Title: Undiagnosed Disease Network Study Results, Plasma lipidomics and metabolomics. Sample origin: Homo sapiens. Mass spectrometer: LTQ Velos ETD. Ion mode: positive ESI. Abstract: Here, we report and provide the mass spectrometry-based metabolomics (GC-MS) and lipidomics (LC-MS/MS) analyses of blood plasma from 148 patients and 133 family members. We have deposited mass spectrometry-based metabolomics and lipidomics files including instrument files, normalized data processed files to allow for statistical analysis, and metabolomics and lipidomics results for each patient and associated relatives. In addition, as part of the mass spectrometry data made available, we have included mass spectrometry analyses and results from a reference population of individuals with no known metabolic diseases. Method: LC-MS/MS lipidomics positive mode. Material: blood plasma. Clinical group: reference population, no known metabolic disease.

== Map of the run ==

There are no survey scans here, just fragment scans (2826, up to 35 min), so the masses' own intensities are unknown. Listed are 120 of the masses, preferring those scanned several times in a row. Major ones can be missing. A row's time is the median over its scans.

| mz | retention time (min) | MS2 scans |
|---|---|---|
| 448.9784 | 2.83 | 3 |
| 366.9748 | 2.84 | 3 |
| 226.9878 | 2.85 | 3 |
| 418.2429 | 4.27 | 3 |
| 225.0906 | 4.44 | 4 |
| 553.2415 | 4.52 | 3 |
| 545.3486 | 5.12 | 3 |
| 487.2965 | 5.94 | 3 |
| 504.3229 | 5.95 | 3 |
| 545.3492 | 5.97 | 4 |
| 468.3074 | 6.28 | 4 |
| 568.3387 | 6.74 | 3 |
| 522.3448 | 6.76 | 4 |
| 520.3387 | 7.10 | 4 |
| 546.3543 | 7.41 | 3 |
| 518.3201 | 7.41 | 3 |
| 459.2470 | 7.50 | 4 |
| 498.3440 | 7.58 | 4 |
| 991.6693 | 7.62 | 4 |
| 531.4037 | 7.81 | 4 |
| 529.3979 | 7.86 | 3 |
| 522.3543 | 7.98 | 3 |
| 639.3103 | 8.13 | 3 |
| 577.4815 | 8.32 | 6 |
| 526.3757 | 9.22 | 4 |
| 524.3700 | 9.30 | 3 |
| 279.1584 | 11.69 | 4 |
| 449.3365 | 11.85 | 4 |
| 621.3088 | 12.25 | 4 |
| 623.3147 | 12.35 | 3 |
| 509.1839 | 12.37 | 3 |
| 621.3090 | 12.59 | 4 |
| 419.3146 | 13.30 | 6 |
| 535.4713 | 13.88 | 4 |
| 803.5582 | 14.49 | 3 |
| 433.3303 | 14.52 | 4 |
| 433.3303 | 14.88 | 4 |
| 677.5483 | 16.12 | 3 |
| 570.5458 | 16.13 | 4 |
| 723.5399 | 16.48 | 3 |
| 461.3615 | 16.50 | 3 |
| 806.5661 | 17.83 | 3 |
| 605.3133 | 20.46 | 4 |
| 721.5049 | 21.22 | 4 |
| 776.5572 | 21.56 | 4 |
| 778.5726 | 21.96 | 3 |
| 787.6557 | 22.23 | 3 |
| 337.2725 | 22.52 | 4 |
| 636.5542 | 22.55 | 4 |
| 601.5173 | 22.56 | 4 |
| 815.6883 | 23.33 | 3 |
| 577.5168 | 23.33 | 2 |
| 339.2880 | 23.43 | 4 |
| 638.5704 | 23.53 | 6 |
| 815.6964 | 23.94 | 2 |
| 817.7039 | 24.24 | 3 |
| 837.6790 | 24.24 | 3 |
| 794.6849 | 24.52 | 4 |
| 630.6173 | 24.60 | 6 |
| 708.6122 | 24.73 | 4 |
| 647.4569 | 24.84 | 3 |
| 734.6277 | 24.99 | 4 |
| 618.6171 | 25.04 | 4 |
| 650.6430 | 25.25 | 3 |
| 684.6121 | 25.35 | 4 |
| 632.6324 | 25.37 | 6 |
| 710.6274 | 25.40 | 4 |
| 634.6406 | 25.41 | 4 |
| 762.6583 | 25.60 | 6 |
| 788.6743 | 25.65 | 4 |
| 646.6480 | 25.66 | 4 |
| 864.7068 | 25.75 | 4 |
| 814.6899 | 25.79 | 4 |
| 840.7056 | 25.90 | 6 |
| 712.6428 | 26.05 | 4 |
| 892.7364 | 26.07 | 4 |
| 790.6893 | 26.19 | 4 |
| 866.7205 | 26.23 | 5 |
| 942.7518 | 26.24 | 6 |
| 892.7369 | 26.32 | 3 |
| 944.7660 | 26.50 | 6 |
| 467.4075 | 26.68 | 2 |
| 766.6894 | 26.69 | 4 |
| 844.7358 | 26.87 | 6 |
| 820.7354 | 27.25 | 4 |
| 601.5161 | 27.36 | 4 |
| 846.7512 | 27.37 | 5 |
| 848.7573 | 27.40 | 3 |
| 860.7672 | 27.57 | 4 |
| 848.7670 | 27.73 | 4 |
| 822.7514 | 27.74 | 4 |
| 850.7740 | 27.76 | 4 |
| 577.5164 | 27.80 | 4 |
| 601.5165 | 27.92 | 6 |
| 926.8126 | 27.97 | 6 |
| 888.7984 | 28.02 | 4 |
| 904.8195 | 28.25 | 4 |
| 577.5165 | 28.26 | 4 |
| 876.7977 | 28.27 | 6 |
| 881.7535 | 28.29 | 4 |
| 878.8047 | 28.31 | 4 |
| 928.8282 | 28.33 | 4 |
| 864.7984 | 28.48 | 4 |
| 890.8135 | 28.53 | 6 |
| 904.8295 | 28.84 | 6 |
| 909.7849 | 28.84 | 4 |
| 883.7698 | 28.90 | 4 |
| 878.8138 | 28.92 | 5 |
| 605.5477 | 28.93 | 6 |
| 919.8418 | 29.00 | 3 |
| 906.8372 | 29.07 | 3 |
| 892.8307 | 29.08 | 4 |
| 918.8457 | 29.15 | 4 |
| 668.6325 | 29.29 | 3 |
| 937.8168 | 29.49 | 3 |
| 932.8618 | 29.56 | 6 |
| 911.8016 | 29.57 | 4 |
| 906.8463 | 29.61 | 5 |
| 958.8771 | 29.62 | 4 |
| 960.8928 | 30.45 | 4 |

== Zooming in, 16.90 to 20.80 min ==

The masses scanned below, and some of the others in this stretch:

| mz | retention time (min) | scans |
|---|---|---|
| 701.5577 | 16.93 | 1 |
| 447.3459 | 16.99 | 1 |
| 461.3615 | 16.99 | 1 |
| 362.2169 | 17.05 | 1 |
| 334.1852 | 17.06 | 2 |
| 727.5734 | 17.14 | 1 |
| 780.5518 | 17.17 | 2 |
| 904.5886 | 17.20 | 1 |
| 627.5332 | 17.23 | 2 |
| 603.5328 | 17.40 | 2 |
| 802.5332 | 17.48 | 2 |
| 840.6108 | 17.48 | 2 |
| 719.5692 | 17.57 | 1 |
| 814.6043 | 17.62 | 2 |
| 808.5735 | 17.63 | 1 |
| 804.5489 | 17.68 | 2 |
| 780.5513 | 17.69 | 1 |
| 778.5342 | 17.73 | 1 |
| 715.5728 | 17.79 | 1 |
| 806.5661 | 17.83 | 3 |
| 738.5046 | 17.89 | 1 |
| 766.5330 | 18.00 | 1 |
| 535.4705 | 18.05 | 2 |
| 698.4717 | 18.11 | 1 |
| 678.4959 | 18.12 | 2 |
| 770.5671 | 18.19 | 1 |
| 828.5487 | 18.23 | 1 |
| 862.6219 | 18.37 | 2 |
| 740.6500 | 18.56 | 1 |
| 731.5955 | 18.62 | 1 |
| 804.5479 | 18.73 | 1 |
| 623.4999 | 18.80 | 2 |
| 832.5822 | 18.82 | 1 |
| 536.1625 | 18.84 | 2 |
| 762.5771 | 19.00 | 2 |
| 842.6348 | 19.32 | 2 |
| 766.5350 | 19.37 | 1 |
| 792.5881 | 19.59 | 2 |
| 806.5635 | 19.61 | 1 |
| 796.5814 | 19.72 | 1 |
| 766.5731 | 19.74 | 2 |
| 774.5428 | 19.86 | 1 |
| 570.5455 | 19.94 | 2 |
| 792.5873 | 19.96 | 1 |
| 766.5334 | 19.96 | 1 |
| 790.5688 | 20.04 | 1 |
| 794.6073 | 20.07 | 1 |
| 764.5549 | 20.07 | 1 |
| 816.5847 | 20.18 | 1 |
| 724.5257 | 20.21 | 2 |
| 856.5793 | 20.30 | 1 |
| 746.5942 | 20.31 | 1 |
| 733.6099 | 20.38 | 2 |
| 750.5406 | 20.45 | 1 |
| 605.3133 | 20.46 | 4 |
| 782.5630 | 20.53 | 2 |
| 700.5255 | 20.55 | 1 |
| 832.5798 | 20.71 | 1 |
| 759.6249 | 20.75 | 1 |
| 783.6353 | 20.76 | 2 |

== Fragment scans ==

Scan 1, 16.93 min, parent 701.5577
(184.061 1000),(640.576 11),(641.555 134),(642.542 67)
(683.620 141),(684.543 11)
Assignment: Best ion formula, uncertain: C39H78N2O6P+. A better scan would help confirm this.

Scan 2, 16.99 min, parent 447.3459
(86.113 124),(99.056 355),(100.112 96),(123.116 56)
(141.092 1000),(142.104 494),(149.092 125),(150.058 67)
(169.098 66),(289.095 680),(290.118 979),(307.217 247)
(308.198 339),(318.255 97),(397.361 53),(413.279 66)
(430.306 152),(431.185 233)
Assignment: Best ion formula, uncertain: C28H47O4+. Much of the strong signal is not assigned to this ion.

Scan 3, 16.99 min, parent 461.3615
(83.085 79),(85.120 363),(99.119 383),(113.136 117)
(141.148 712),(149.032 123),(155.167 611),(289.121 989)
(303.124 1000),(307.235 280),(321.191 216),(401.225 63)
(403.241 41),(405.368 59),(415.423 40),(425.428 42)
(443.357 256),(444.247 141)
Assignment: Best ion formula, uncertain: C29H49O4+. A better scan would help confirm this. Much of the strong signal is not assigned to this ion.

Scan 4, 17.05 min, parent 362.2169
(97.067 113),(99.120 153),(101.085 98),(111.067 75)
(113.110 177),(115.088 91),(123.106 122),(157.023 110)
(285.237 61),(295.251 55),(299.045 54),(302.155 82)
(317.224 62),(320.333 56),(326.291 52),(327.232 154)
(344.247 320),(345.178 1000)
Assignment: Best ion formula, uncertain: C17H32NO7+. A better scan would help confirm this.

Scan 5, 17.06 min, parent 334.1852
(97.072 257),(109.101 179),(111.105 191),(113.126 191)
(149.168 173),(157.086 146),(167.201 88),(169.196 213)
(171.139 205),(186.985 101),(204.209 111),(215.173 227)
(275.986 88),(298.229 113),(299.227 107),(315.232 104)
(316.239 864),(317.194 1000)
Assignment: By mass alone: 157.086 C8H13O3+, 109.101 C8H13+. No confident formula. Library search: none.

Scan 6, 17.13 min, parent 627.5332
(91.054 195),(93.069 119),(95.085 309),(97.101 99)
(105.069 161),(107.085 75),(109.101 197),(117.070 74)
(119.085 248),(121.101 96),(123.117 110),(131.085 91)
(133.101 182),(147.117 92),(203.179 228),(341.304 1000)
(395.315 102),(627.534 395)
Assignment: Best ion formula, uncertain: C41H71O4+.
Fragment ions: m/z 91.054 C7H7+; m/z 93.069 C7H9+; m/z 95.085 C7H11+; m/z 97.101 C7H13+; m/z 105.069 C8H9+; m/z 107.085 C8H11+; m/z 109.101 C8H13+; m/z 117.070 C9H9+; m/z 119.085 C9H11+; m/z 121.101 C9H13+; m/z 123.117 C9H15+; m/z 131.085 C10H11+; m/z 133.101 C10H13+; m/z 147.117 C11H15+; m/z 203.179 C15H23+; m/z 341.304 C21H41O3+; m/z 395.315 C24H43O4+; m/z 627.534 precursor

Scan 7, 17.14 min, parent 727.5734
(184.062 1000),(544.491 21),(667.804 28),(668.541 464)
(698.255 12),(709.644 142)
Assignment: Likely formula C41H79N2O6P ([M+H]+, ion C41H80N2O6P+). A better scan would help confirm this. Confidence 0.79.
Fragment ions: m/z 184.062 C11H8N2O+•

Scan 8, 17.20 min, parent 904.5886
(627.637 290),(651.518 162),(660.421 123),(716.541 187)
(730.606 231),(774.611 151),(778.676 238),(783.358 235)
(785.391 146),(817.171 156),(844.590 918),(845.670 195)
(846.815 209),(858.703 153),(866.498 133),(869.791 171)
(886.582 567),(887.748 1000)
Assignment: Best ion formula, uncertain: C47H87NO13P+.

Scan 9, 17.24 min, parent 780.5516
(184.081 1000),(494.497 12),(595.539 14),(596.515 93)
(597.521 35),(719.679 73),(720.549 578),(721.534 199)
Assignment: Best ion formula, uncertain: C44H79NO8P+.

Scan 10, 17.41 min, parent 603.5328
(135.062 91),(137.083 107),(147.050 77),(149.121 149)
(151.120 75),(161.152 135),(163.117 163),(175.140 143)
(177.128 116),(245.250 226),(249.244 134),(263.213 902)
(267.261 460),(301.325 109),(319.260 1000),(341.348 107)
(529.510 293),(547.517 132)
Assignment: Best ion formula, uncertain: C39H71O4+.

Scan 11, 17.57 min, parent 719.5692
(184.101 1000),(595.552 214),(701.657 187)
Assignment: Likely formula C39H79N2O7P ([M+H]+, ion C39H80N2O7P+). A better scan would help confirm this. Confidence 0.76.

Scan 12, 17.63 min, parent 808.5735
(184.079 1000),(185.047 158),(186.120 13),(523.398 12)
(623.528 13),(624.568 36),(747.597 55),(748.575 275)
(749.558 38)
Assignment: Best ion formula, uncertain: C46H81NO8P+. The selected precursor is its M+2 isotope peak.

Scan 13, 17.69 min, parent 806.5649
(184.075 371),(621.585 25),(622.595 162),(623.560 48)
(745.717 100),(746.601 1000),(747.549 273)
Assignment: Best ion formula, uncertain: C46H81NO8P+. A better scan would help confirm this. Much of the strong signal is not assigned to this ion.

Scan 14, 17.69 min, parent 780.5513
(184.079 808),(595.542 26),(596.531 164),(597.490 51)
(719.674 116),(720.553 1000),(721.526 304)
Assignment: Best ion formula, uncertain: C44H79NO8P+. Much of the strong signal is not assigned to this ion.

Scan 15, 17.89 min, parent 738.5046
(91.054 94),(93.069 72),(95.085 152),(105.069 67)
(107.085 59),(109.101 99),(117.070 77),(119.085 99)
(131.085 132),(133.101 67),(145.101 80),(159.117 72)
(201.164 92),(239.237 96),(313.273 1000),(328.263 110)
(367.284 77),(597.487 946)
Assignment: The ion is C41H73NO8P+. Confidence 1.00. Likely class: Glycerophospholipids.
Fragment ions: m/z 91.054 C7H7+; m/z 93.069 C7H9+; m/z 95.085 C7H11+; m/z 105.069 C8H9+; m/z 107.085 C8H11+; m/z 109.101 C8H13+; m/z 117.070 C9H9+; m/z 119.085 C9H11+; m/z 131.085 C10H11+; m/z 133.101 C10H13+; m/z 145.101 C11H13+; m/z 159.117 C12H15+; m/z 201.164 C15H21+; m/z 239.237 C16H31O+; m/z 313.273 C19H37O3+; m/z 328.263 C22H34NO+; m/z 367.284 C22H39O4+; m/z 597.487 C39H65O4+

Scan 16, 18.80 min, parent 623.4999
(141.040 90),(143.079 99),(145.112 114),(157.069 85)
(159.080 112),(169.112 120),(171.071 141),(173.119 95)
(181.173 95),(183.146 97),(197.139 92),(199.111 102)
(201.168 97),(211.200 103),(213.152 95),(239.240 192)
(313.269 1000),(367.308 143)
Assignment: The ion is C41H67O4+. A better scan would help confirm this.

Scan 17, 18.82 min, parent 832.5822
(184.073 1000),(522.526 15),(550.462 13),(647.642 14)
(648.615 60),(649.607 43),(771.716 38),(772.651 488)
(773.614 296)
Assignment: PC 40:7, C48H82NO8P, [M+H]+; phosphatidylcholine by its class-specific fragments.
Fragment ions: m/z 184.073 C5H15NO4P+

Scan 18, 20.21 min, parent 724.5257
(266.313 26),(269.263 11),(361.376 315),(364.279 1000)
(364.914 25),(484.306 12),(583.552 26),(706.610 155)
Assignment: Best ion formula, uncertain: C41H75NO7P+. A better scan would help confirm this.

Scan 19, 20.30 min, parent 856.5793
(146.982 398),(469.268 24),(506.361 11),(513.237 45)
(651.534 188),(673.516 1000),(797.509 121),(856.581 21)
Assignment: Tentatively the lipid PC 40:6 (C48H84NO8P, [M+Na]+). Confidence 0.61.
Fragment ions: m/z 146.982 C2H5NaO4P+; m/z 513.237 C27H39NaO6P+; m/z 651.534 C43H71O4+; m/z 797.509 C45H75NaO8P+ loss of C3H9N; m/z 856.581 precursor

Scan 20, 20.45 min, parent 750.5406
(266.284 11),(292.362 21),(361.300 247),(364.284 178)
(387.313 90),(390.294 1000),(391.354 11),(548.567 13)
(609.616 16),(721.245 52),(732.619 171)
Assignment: Best ion formula, uncertain: C43H77NO7P+. A better scan would help confirm this.

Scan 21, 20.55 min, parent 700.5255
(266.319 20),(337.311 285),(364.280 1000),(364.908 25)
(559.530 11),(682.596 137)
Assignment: Best ion formula, uncertain: C39H75NO7P+. A better scan would help confirm this.

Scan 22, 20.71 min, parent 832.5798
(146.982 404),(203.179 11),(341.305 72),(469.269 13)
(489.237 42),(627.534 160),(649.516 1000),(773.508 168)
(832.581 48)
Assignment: Tentatively the lipid PC 38:4 (C46H84NO8P, [M+Na]+). Confidence 0.50.
Fragment ions: m/z 146.982 C2H5NaO4P+; m/z 341.305 C21H41O3+; m/z 489.237 C25H39NaO6P+; m/z 627.534 C41H71O4+; m/z 773.508 C43H75NaO8P+ loss of C3H9N; m/z 832.581 precursor

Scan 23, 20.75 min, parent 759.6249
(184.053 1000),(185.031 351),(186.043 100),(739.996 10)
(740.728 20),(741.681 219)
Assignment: Best ion formula, uncertain: C43H86N2O6P+. The selected precursor is its M+2 isotope peak. Confidence 0.51.

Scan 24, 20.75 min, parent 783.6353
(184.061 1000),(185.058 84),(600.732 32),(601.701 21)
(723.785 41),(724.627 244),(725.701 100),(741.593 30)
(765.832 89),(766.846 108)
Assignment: Tentatively the lipid SM 40:3;O2 (C45H87N2O6P, [M+H]+). A better scan would help confirm this. Confidence 0.69.
Fragment ions: m/z 185.058 C5H14O5P+

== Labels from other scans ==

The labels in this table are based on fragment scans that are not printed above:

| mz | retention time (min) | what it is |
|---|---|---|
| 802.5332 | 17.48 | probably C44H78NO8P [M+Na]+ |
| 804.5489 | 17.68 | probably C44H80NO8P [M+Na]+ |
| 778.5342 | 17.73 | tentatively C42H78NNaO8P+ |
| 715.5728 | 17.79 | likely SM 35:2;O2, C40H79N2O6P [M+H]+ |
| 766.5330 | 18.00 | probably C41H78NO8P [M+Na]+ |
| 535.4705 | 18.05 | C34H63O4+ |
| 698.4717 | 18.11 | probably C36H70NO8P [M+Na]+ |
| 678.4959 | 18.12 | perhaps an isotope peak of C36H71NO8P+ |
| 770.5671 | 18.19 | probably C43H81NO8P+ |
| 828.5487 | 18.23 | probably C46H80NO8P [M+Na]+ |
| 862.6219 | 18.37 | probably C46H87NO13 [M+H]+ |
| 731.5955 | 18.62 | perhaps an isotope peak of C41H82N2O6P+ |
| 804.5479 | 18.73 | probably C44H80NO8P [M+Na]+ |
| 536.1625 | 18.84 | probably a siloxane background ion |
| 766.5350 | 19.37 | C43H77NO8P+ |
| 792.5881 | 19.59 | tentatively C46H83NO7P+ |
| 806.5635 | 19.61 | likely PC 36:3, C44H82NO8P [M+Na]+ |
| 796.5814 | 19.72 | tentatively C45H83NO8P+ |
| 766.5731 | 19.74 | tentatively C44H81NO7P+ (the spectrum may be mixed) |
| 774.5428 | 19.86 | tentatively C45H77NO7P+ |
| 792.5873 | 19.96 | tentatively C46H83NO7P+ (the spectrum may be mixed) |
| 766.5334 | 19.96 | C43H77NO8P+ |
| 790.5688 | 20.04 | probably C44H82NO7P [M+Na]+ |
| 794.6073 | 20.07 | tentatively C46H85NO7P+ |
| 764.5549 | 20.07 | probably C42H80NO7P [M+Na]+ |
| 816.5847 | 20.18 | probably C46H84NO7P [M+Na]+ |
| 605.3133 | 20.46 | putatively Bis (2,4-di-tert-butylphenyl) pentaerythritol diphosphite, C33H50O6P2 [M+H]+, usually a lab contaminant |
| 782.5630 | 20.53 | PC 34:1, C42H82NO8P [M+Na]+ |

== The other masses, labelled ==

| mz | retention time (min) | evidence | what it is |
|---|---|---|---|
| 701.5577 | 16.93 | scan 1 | tentatively C39H78N2O6P+ |
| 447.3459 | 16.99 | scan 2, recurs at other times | tentatively C28H47O4+ (the spectrum may be mixed) (perhaps background, or a peak's tail) |
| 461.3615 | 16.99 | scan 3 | tentatively C29H49O4+ (the spectrum may be mixed) |
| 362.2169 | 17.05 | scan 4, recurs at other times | tentatively C17H32NO7+ (perhaps background, or a peak's tail) |
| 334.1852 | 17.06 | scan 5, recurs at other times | unassigned (perhaps background, or a peak's tail) |
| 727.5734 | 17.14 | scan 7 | probably C41H79N2O6P [M+H]+ |
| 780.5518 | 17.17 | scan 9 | tentatively C44H79NO8P+ |
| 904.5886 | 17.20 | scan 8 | tentatively C47H87NO13P+ |
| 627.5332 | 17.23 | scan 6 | tentatively C41H71O4+ |
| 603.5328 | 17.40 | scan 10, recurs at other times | tentatively C39H71O4+ (perhaps background, or a peak's tail) |
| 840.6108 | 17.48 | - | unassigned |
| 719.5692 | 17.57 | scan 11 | probably C39H79N2O7P [M+H]+ |
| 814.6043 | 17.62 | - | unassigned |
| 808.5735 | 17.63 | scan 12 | perhaps an isotope peak of C46H81NO8P+ |
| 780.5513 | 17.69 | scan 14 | tentatively C44H79NO8P+ (the spectrum may be mixed) |
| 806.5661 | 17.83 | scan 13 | tentatively C46H81NO8P+ (the spectrum may be mixed) |
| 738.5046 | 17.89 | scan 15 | C41H73NO8P+ |
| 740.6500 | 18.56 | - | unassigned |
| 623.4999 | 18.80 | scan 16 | probably C41H67O4+ |
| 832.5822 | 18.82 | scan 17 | PC 40:7, C48H82NO8P [M+H]+ |
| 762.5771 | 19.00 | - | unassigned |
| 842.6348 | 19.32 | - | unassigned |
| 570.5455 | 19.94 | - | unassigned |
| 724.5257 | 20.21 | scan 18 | tentatively C41H75NO7P+ |
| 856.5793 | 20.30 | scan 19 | tentatively PC 40:6, C48H84NO8P [M+Na]+ |
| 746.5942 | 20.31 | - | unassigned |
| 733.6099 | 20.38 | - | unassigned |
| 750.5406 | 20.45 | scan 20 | tentatively C43H77NO7P+ |
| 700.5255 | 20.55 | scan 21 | tentatively C39H75NO7P+ |
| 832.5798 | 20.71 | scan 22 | tentatively PC 38:4, C46H84NO8P [M+Na]+ |
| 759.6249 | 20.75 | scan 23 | perhaps an isotope peak of C43H86N2O6P+ |
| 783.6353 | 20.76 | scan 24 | tentatively SM 40:3;O2, C45H87N2O6P [M+H]+ |